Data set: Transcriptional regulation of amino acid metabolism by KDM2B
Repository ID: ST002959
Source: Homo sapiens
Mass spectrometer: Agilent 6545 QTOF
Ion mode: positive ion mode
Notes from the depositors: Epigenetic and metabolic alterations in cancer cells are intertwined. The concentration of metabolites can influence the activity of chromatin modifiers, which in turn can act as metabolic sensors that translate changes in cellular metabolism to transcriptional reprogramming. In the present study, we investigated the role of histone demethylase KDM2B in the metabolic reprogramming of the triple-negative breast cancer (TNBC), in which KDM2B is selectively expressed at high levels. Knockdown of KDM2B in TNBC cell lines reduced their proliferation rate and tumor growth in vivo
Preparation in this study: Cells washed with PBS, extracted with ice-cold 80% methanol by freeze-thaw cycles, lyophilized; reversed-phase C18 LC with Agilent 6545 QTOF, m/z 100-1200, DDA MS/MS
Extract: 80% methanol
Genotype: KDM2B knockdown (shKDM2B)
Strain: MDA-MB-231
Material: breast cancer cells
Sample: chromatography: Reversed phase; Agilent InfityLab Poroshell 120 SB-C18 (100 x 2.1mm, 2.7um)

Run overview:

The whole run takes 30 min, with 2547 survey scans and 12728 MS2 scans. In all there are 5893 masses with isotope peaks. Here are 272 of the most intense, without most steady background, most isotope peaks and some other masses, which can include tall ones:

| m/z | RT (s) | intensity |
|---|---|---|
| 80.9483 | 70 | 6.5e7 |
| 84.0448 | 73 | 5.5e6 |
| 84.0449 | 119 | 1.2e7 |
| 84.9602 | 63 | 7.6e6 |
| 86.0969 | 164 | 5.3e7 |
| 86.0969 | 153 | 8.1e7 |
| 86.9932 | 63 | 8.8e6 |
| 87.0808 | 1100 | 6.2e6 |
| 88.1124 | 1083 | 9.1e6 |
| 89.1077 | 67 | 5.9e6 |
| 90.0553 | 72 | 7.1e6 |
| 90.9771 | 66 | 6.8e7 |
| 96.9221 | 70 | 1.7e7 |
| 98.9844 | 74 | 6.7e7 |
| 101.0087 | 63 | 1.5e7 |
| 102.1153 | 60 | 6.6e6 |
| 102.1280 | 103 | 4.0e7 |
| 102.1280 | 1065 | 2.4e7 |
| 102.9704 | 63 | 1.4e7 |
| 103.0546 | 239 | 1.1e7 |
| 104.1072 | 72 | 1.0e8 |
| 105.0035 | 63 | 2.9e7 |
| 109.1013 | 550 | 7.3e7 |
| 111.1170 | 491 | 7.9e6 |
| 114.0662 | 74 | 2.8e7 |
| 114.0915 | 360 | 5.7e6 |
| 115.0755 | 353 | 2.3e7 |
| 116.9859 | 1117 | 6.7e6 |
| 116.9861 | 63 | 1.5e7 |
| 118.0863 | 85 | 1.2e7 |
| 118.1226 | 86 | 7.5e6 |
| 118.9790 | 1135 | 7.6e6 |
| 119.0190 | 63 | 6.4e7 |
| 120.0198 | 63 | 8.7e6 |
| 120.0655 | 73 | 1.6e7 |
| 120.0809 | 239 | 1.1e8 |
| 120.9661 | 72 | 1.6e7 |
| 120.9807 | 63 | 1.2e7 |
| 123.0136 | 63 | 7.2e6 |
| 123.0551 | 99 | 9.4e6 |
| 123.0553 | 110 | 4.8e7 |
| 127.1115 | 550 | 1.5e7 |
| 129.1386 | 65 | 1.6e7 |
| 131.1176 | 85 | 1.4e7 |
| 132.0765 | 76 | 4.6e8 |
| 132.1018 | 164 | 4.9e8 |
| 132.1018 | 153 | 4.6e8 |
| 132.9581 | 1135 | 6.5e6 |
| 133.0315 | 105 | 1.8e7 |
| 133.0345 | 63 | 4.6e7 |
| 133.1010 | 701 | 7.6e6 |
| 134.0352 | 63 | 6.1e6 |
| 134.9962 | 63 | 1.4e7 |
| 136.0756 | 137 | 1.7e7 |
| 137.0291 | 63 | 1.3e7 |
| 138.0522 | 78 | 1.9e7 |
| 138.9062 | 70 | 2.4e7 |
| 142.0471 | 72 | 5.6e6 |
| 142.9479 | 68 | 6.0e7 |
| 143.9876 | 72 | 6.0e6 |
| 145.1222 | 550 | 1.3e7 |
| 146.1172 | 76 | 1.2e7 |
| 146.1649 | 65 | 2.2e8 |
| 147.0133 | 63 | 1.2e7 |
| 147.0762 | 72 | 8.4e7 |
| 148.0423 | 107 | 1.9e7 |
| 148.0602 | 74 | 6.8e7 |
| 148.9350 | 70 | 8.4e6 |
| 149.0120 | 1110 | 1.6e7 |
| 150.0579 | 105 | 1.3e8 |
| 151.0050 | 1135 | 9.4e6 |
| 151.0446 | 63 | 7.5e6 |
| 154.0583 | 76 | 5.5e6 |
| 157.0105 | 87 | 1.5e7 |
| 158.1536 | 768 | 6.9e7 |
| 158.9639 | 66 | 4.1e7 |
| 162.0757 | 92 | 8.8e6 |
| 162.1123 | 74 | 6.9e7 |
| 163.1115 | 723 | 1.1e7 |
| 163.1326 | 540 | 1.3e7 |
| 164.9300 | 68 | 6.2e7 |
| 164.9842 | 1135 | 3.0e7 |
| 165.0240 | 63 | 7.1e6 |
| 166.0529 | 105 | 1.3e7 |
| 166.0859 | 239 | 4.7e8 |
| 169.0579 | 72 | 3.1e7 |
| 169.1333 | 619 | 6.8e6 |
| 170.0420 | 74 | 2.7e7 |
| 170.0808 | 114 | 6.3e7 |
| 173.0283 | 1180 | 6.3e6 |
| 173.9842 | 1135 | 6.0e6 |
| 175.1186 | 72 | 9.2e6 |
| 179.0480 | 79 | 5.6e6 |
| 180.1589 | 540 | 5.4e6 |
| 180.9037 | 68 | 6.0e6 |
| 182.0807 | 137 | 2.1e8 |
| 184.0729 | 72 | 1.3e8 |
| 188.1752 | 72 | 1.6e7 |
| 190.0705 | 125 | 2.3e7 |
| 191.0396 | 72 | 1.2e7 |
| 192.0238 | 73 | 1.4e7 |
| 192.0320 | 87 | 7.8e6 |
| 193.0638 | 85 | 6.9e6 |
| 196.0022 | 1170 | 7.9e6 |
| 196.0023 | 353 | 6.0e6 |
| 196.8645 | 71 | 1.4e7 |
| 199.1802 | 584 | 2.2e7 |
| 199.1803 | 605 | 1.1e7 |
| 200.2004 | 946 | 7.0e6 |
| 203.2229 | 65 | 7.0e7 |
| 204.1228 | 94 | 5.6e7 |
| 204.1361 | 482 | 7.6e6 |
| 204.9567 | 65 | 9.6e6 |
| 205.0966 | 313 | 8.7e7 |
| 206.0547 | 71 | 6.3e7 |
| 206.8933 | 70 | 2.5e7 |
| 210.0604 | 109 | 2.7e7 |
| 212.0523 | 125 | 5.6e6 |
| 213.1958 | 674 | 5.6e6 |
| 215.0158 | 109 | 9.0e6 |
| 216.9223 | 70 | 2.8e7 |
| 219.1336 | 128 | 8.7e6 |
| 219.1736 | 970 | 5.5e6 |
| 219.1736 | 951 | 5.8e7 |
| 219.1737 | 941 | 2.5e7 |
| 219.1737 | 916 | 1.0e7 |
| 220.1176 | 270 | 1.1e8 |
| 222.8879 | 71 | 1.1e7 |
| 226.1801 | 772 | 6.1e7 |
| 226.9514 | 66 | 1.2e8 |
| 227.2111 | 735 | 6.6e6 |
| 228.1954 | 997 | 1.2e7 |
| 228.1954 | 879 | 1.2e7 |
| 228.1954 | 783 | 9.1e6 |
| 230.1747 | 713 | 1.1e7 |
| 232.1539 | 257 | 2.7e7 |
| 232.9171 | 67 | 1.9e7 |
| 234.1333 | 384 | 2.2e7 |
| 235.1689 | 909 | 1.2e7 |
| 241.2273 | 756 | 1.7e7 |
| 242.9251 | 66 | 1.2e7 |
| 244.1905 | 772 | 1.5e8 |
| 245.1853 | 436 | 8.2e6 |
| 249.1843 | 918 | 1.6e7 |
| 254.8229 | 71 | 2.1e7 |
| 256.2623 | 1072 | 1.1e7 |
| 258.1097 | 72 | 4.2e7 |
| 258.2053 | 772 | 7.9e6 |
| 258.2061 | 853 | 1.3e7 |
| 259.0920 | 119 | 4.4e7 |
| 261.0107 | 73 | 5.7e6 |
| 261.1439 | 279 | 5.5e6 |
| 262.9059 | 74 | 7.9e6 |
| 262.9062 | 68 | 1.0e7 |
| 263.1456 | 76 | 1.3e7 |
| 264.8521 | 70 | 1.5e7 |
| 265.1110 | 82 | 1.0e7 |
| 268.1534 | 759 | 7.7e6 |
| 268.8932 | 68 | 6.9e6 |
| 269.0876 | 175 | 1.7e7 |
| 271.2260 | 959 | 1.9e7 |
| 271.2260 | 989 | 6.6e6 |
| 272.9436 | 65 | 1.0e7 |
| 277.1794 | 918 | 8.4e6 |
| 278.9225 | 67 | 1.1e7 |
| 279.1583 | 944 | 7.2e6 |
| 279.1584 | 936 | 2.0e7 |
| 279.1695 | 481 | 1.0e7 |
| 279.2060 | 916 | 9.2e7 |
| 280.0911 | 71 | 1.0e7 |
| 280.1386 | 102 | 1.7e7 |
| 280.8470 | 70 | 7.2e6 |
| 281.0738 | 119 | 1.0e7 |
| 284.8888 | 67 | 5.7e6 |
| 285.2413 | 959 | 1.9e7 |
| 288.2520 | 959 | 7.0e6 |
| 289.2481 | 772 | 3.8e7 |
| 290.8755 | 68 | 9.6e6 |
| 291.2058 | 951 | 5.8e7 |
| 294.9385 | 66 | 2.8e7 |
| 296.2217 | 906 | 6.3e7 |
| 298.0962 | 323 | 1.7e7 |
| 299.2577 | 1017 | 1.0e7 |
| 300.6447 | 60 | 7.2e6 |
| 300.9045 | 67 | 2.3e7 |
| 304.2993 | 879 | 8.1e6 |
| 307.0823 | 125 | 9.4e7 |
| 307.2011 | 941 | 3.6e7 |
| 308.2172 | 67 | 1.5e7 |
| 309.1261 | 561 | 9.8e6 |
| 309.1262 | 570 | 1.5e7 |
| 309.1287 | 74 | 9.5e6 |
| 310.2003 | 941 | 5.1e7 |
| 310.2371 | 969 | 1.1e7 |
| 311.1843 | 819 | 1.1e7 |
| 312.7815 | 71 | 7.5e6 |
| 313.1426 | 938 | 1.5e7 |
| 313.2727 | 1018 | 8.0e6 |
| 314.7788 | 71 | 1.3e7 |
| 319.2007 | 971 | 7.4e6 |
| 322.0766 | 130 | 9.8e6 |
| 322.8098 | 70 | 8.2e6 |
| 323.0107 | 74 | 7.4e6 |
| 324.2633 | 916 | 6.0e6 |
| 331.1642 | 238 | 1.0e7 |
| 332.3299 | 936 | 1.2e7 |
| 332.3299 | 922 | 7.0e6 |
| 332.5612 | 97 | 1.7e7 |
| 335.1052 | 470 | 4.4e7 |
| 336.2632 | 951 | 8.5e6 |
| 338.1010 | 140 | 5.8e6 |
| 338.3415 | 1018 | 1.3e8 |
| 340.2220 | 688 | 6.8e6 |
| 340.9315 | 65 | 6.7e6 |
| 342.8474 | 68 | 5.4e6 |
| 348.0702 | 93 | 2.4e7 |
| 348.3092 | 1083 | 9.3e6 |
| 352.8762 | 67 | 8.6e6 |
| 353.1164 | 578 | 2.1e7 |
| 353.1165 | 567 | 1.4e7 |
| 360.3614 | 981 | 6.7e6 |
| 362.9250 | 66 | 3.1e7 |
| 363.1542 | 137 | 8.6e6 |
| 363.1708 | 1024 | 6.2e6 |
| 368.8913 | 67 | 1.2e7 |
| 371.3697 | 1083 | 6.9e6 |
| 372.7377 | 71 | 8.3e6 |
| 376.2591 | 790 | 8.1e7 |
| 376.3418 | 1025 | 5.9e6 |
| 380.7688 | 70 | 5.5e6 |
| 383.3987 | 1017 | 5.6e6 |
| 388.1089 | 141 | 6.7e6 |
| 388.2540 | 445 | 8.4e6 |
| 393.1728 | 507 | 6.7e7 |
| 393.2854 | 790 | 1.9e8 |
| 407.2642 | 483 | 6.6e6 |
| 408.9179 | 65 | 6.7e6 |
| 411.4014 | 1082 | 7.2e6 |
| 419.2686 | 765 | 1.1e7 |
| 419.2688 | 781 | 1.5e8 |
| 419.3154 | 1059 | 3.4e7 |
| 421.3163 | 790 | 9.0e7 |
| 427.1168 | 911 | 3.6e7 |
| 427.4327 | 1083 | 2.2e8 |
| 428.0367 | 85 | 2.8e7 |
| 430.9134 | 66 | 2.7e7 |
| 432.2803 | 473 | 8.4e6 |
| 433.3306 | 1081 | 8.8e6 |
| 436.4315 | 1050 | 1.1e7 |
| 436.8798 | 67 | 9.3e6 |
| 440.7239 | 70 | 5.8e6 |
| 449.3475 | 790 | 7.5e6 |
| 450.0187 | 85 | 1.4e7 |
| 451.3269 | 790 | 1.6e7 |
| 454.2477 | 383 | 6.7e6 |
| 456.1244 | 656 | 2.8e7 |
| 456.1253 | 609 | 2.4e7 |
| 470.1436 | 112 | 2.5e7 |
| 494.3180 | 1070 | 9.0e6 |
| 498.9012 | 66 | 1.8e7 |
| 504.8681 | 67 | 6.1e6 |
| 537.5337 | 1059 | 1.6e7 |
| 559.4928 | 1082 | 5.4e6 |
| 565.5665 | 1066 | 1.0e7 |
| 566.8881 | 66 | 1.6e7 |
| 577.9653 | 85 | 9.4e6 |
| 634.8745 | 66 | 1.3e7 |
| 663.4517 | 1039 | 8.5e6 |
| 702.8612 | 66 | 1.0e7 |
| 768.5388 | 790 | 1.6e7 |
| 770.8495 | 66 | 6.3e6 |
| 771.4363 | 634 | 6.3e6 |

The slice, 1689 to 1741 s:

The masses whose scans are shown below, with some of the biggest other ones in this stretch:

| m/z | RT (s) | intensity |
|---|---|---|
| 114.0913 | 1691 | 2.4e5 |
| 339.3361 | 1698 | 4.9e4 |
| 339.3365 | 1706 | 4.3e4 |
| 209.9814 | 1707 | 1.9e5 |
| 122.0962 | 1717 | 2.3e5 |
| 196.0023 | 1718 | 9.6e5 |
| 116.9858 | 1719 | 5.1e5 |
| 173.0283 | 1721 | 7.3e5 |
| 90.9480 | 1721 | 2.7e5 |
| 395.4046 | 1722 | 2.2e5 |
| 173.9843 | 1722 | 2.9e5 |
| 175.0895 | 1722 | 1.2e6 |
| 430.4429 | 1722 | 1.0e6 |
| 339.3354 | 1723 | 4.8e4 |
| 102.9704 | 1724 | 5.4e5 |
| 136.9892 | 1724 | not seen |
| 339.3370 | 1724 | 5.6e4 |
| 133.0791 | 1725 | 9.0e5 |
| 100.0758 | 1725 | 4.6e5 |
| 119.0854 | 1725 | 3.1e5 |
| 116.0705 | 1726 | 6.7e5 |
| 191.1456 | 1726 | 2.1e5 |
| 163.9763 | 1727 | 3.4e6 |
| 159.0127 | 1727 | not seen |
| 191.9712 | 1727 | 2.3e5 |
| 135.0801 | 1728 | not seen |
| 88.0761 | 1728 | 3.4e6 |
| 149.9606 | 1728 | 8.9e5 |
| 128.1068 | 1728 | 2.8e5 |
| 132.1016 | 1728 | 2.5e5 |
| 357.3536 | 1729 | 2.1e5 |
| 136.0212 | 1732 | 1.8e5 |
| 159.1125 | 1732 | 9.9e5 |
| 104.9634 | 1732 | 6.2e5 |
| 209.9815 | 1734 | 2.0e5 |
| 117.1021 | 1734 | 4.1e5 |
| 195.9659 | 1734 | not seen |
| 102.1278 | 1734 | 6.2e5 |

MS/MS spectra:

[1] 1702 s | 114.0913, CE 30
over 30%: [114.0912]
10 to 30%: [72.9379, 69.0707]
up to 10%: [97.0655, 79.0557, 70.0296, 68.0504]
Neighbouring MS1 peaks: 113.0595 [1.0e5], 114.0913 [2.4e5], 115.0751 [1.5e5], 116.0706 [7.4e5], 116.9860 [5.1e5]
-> Composition C6H12NO+; not identified further.
Fragment ions:
  68.0504 = C4H6N+ (C2H6O lost)
  69.0707 = C5H9+ (CH3NO lost)
  70.0296 = C3H4NO+ (C3H8 lost)
  97.0655 = C6H9O+ (NH3 lost)
  114.0912 = precursor
Candidates, with the chance of each:
  Caprolactam, OC1=NCCCCC1 as [M+H]+, p=11%
  Aminocaproic acid, NCCCCCC(=O)O as [M+H-H2O]+, p=6%
  not listed, p=83%

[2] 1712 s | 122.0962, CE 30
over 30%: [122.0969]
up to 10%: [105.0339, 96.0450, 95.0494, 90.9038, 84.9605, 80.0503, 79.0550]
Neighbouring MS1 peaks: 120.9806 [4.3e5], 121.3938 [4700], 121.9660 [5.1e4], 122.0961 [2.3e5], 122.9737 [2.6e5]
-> Composition C8H12N+; not identified further. A better scan would help confirm this.

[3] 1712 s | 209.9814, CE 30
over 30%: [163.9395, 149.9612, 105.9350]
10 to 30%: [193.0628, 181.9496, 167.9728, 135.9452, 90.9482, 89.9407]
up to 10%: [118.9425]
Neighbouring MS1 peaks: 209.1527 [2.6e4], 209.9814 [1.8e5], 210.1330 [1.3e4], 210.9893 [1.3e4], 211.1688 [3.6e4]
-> Reads as inorganic or metal-containing ion.

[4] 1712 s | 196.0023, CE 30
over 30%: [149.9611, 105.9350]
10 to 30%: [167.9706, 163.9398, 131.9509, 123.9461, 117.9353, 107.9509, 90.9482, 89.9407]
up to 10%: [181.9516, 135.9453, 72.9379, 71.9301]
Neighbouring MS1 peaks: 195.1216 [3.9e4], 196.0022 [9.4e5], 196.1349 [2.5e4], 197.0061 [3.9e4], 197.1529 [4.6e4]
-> Reads as inorganic or metal-containing ion.

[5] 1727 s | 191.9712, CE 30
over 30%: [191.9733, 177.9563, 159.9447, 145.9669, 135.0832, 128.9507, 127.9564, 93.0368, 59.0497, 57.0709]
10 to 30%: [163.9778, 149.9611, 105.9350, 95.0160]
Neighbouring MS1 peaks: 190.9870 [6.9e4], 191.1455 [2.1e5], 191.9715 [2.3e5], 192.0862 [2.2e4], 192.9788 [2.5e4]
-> Reads as inorganic or metal-containing ion.

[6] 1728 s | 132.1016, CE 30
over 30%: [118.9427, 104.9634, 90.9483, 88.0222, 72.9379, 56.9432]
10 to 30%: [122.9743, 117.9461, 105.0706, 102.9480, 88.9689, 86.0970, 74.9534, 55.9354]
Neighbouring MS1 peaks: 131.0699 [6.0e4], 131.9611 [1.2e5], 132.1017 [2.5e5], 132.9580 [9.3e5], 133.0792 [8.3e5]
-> Composition C6H14NO2+; not identified further. Some main peaks are unassigned, so the spectrum may be mixed.

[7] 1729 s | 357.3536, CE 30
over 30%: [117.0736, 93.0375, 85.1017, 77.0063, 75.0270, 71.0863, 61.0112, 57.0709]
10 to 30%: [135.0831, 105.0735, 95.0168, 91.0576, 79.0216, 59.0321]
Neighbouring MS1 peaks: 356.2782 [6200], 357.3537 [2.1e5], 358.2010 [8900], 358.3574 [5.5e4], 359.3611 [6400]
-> Low-mass fragments fit 85.1017 C6H13+, 71.0863 C5H11+.

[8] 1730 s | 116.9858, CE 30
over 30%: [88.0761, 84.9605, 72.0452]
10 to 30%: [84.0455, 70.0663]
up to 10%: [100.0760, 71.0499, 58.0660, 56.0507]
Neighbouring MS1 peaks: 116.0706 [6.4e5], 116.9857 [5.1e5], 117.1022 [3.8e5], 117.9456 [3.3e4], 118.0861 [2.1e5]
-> Losses from the precursor: CH4O to 84.9605.

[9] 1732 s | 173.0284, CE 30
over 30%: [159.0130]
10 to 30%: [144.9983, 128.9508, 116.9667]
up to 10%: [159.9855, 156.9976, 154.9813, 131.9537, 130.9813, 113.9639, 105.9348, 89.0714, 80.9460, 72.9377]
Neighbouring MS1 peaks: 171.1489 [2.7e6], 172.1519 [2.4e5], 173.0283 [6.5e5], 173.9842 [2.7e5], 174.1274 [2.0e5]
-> Reads as inorganic or metal-containing ion.

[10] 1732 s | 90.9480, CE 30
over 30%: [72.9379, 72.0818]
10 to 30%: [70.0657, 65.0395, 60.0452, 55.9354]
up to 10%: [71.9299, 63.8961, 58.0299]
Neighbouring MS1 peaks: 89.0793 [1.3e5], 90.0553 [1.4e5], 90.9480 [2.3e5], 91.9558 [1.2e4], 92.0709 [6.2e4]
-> Losses from the precursor: H2O to 72.9379.

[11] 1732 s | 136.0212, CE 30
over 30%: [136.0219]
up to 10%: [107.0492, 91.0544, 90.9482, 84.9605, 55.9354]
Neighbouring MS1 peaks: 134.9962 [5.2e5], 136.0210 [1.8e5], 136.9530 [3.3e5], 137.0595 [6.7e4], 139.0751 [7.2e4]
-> Tentative composition C7H6NS+. A better scan would help confirm this.

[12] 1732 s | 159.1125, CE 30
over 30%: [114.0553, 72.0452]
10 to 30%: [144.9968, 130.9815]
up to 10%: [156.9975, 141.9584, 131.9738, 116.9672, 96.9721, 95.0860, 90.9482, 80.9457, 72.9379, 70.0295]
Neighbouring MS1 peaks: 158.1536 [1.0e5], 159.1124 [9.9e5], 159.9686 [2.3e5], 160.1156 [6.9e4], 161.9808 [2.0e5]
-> [M+H]+ of C7H14N2O2; a weak lead is N,N-dimethylmorpholine-4-carboxamide, CN(C)C(=O)N1CCOCC1 or something close to it.
Fragment ions:
  72.0452 = C3H6NO+ (C4H9NO lost)
  114.0553 = C5H8NO2+ (C2H7N lost)
Candidates for C7H14N2O2 [M+H]+, with the chance of each:
  N,N-dimethylmorpholine-4-carboxamide, CN(C)C(=O)N1CCOCC1, p=48%
  not listed, p=52%

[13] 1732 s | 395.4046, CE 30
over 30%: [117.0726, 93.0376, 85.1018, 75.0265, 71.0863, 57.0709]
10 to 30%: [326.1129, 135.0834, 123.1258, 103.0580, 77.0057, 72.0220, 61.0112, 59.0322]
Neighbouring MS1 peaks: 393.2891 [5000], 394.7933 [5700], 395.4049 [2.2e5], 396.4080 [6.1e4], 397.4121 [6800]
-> Low-mass fragments fit 85.1018 C6H13+, 71.0863 C5H11+.

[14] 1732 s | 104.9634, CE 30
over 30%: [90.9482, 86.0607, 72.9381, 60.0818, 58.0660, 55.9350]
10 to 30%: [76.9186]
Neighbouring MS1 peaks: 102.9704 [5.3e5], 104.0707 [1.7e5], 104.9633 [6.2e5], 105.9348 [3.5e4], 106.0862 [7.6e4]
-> Likely iron adduct ion: FeCH5O2+.

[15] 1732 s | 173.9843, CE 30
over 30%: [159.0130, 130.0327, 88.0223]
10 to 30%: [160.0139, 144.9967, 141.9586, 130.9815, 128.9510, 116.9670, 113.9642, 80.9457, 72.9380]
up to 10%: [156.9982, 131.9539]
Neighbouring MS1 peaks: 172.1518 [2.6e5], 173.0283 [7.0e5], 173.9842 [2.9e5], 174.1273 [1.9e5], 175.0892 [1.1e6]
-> Reads as inorganic or metal-containing ion.

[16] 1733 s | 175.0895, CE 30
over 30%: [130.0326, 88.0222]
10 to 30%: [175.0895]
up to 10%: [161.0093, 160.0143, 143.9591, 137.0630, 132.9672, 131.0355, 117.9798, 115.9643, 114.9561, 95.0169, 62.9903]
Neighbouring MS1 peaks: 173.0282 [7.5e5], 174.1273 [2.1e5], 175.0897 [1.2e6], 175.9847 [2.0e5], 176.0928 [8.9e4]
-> Likely formula C7H14N2OS ([M+H]+, ion C7H15N2OS+).
Fragment ions:
  88.0222 = C3H6NS+ (C4H9NO lost)
  130.0326 = C5H8NOS+ (C2H7N lost)
  175.0895 = precursor
Candidates for C7H14N2OS [M+H]+, with the chance of each:
  N,N-dimethylmorpholine-4-carbothioamide, CN(C)C(=S)N1CCOCC1, p=36%
  not listed, p=64%

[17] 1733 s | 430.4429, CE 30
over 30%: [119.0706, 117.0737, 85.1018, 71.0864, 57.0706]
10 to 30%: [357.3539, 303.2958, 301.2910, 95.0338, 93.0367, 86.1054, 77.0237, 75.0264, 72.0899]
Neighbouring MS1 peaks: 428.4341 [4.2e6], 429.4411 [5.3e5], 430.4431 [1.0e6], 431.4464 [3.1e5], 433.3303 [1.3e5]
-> Low-mass fragments fit 119.0706 C5H11O3+, 85.1018 C6H13+, 77.0237 C2H5O3+, 57.0706 C4H9+.

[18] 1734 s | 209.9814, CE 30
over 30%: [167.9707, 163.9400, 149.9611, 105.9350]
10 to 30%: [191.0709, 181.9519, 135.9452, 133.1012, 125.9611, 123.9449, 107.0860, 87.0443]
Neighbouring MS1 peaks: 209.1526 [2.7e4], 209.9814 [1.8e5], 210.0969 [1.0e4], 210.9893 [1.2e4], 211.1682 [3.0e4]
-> Reads as inorganic or metal-containing ion.

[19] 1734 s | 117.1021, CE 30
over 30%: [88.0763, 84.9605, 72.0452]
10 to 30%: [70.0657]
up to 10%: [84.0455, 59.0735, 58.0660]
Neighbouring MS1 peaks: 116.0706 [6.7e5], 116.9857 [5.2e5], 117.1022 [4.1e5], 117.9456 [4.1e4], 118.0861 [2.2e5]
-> Likely formula C5H12N2O ([M+H]+, ion C5H13N2O+). The spectrum may be mixed.
Fragment ions:
  58.0660 = C3H8N+ (C2H5NO lost)
  70.0657 = C4H8N+ (CH5NO lost)
  72.0452 = C3H6NO+ (C2H7N lost)
  88.0763 = C4H10NO+ (CH3N lost)
Candidates for C5H12N2O [M+H]+, with the chance of each:
  Tetramethylurea, CN(C)C(=O)N(C)C, p=56%
  not listed, p=44%

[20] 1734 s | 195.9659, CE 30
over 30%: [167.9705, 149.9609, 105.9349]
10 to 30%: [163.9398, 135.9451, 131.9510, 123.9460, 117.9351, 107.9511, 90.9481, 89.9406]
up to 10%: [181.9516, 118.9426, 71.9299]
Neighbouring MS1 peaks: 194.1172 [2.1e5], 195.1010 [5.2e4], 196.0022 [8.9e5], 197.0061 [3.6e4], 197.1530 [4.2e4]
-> Reads as inorganic or metal-containing ion.

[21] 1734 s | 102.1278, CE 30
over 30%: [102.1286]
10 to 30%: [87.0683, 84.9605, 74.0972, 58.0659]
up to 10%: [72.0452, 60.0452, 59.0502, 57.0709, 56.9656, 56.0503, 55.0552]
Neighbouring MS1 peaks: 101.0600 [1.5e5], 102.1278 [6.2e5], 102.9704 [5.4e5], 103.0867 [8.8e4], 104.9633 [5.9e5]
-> Tentative composition C6H16N+.

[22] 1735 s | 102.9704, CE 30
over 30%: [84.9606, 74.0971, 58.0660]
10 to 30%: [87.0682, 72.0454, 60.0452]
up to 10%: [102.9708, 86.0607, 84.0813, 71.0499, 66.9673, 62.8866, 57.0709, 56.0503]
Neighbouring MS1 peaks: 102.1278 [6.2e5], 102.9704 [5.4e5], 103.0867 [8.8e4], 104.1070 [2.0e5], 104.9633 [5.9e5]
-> Losses from the precursor: H2O to 84.9606.

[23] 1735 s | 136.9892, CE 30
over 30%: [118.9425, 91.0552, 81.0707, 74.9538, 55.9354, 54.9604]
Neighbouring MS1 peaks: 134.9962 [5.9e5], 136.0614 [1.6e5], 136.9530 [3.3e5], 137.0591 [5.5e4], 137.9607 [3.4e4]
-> Reads as inorganic or metal-containing ion.

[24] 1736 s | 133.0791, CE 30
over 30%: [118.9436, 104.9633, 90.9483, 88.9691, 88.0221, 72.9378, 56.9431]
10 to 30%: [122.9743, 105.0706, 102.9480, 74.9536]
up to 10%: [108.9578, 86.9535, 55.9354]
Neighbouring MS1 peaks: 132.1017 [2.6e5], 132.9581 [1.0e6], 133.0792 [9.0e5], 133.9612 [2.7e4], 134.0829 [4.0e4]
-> Tentative composition C5H13N2S+. Some main peaks are unassigned, so the spectrum may be mixed. The spectrum may be mixed.

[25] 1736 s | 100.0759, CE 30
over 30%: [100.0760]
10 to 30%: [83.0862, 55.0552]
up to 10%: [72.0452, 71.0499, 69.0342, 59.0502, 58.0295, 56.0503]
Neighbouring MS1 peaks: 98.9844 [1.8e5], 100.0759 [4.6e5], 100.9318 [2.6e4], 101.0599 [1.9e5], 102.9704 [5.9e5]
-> Tentative composition C5H10NO+.
Fragment ions:
  55.0552 = C4H7+ (CH3NO lost)
  56.0503 = C3H6N+ (C2H4O lost)
  58.0295 = C2H4NO+ (C3H6 lost)
  59.0502 = C3H7O+ (C2H3N lost)
  69.0342 = C4H5O+ (CH5N lost)
  71.0499 = C4H7O+ (CH3N lost)
  72.0452 = C3H6NO+ (C2H4 lost)
  100.0760 = precursor

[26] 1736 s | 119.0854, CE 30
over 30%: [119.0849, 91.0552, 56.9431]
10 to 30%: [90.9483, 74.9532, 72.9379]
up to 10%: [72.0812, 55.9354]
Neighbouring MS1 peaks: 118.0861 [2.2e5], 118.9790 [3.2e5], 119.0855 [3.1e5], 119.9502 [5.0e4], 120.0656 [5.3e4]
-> Composition C9H11+; not identified further. May be an in-source fragment.
Fragment ions:
  91.0552 = C7H7+ (C2H4 lost)
  119.0849 = precursor

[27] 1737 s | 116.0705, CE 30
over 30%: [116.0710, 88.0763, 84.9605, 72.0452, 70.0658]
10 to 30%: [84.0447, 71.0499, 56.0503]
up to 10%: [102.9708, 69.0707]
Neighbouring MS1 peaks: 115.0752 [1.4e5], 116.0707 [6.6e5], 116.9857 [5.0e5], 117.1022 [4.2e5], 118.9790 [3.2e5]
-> Likely formula C5H9NO2 ([M+H]+, ion C5H10NO2+).
Fragment ions:
  56.0503 = C3H6N+ (C2H4O2 lost)
  70.0658 = C4H8N+ (CH2O2 lost)
  71.0499 = C4H7O+ (CH3NO lost)
  72.0452 = C3H6NO+ (C2H4O lost)
  84.0447 = C4H6NO+ (CH4O lost)
  88.0763 = C4H10NO+ (CO lost)
  116.0710 = precursor

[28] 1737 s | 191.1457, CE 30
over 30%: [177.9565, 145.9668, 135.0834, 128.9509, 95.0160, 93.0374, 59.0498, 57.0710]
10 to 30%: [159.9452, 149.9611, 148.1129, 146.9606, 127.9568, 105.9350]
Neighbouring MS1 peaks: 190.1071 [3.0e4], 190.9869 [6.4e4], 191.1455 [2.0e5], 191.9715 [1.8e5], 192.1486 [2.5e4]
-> Losses from the precursor: C4H8 to 135.0834. Low-mass fragments fit 59.0498 C3H7O+.

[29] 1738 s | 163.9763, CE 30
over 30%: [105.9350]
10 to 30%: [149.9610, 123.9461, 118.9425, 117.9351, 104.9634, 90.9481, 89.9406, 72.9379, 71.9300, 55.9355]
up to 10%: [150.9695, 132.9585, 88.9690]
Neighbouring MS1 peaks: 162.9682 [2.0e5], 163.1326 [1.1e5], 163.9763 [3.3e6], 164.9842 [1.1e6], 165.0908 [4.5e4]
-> Reads as inorganic or metal-containing ion.

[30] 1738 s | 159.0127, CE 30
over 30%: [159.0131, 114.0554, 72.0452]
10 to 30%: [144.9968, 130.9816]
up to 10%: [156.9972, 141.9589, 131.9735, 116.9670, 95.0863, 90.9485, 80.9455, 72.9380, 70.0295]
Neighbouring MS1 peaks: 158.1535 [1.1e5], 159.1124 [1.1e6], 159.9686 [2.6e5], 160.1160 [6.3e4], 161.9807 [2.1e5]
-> Reads as inorganic or metal-containing ion. A better scan would help confirm this.

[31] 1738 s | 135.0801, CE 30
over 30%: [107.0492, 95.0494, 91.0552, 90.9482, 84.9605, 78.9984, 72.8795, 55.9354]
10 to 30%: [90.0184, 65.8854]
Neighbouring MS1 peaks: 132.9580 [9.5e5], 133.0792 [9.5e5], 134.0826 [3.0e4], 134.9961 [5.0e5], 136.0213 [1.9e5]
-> Composition C9H11O+; not identified further.

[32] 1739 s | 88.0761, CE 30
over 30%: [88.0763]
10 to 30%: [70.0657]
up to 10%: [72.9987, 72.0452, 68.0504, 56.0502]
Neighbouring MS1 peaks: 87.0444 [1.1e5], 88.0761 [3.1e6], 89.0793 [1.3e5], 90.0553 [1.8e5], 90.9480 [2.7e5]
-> Composition C4H10NO+; not identified further.
Fragment ions:
  56.0502 = C3H6N+ (CH4O lost)
  70.0657 = C4H8N+ (H2O lost)
  88.0763 = precursor
Candidates, with the chance of each:
  Diethanolamine, OCCNCCO as [M+H-H2O]+, p=28%
  1,2-dimethylaziridin-2-ol, CN1CC1(C)O as [M+H]+, p=5%
  2-(1-Aziridinyl)ethanol, OCCN1CC1 as [M+H]+, p=4%
  not listed, p=63%

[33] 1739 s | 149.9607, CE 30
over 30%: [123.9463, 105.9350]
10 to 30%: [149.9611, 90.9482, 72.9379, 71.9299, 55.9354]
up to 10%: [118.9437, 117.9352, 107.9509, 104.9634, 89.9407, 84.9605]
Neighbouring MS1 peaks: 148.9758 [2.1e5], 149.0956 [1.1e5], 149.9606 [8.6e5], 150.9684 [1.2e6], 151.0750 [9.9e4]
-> Reads as inorganic or metal-containing ion.

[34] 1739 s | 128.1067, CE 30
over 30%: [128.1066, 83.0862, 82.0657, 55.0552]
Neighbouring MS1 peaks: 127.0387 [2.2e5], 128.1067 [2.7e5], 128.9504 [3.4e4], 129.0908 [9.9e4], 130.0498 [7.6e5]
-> Likely formula C7H13NO ([M+H]+, ion C7H14NO+).
Fragment ions:
  55.0552 = C4H7+ (C3H7NO lost)
  82.0657 = C5H8N+ (C2H6O lost)
  83.0862 = C6H11+ (CH3NO lost)
  128.1066 = precursor
Candidates for C7H13NO [M+H]+, with the chance of each:
  N-Cyclohexylformamide, O=CNC1CCCCC1, p=37%
  Cyclohexanecarboxamide, NC(=O)C1CCCCC1, p=4%
  not listed, p=59%

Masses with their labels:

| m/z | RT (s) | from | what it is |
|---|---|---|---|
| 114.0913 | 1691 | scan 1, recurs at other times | C6H12NO+ (perhaps background, or a peak's tail) |
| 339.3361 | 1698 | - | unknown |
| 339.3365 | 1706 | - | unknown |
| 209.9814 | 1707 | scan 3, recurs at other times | probably an inorganic or metal-containing ion (perhaps background, or a peak's tail) |
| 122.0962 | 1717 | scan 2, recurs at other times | probably C8H12N+ (perhaps background, or a peak's tail) |
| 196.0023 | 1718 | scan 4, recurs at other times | probably an inorganic or metal-containing ion (perhaps background, or a peak's tail) |
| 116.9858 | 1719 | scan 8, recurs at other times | unknown (perhaps background, or a peak's tail) |
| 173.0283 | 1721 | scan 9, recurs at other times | probably an inorganic or metal-containing ion (perhaps background, or a peak's tail) |
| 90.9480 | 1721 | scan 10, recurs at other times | unknown (perhaps background, or a peak's tail) |
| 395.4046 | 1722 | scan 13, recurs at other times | unknown (perhaps background, or a peak's tail) |
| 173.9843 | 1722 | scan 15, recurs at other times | probably an inorganic or metal-containing ion (perhaps background, or a peak's tail) |
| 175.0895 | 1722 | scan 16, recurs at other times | probably C7H14N2OS [M+H]+ (perhaps background, or a peak's tail) |
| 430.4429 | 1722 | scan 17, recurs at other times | unknown (perhaps background, or a peak's tail) |
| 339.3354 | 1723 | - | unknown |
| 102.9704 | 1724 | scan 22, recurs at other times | unknown (perhaps background, or a peak's tail) |
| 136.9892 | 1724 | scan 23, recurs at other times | probably an inorganic or metal-containing ion (not in the survey scan, so doubtful) (perhaps background, or a peak's tail) |
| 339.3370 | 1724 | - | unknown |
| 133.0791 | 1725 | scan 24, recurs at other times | tentatively C5H13N2S+ (the spectrum may be mixed) (perhaps background, or a peak's tail) |
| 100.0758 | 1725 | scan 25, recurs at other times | tentatively C5H10NO+ (perhaps background, or a peak's tail) |
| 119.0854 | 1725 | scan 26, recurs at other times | probably C9H11+ (perhaps background, or a peak's tail) |
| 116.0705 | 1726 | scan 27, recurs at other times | probably C5H9NO2 [M+H]+ (perhaps background, or a peak's tail) |
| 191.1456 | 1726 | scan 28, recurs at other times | unknown (perhaps background, or a peak's tail) |
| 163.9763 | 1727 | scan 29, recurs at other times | probably an inorganic or metal-containing ion (perhaps background, or a peak's tail) |
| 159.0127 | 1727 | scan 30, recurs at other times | probably an inorganic or metal-containing ion (not in the survey scan, so doubtful) (perhaps background, or a peak's tail) |
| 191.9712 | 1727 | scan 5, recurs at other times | probably an inorganic or metal-containing ion (perhaps background, or a peak's tail) |
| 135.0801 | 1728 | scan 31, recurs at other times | probably C9H11O+ (not in the survey scan, so doubtful) (perhaps background, or a peak's tail) |
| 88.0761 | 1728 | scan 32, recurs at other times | C4H10NO+ (perhaps background, or a peak's tail) |
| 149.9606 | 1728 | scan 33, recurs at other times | probably an inorganic or metal-containing ion (perhaps background, or a peak's tail) |
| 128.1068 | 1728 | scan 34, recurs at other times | probably C7H13NO [M+H]+ (perhaps background, or a peak's tail) |
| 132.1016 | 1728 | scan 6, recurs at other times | probably C6H14NO2+ (the spectrum may be mixed) (perhaps background, or a peak's tail) |
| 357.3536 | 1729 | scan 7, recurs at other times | unknown (perhaps background, or a peak's tail) |
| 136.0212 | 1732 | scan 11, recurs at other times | tentatively C7H6NS+ (perhaps background, or a peak's tail) |
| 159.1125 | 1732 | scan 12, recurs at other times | tentatively N,N-dimethylmorpholine-4-carboxamide or an isomer, C7H14N2O2 [M+H]+ (perhaps background, or a peak's tail) |
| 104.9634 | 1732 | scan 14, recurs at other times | probably an iron adduct ion (perhaps background, or a peak's tail) |
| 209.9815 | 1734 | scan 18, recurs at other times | probably an inorganic or metal-containing ion (perhaps background, or a peak's tail) |
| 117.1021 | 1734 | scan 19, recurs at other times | probably C5H12N2O [M+H]+ (the spectrum may be mixed) (perhaps background, or a peak's tail) |
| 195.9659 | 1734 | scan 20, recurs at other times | probably an inorganic or metal-containing ion (not in the survey scan, so doubtful) (perhaps background, or a peak's tail) |
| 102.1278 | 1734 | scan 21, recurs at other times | tentatively C6H16N+ (perhaps background, or a peak's tail) |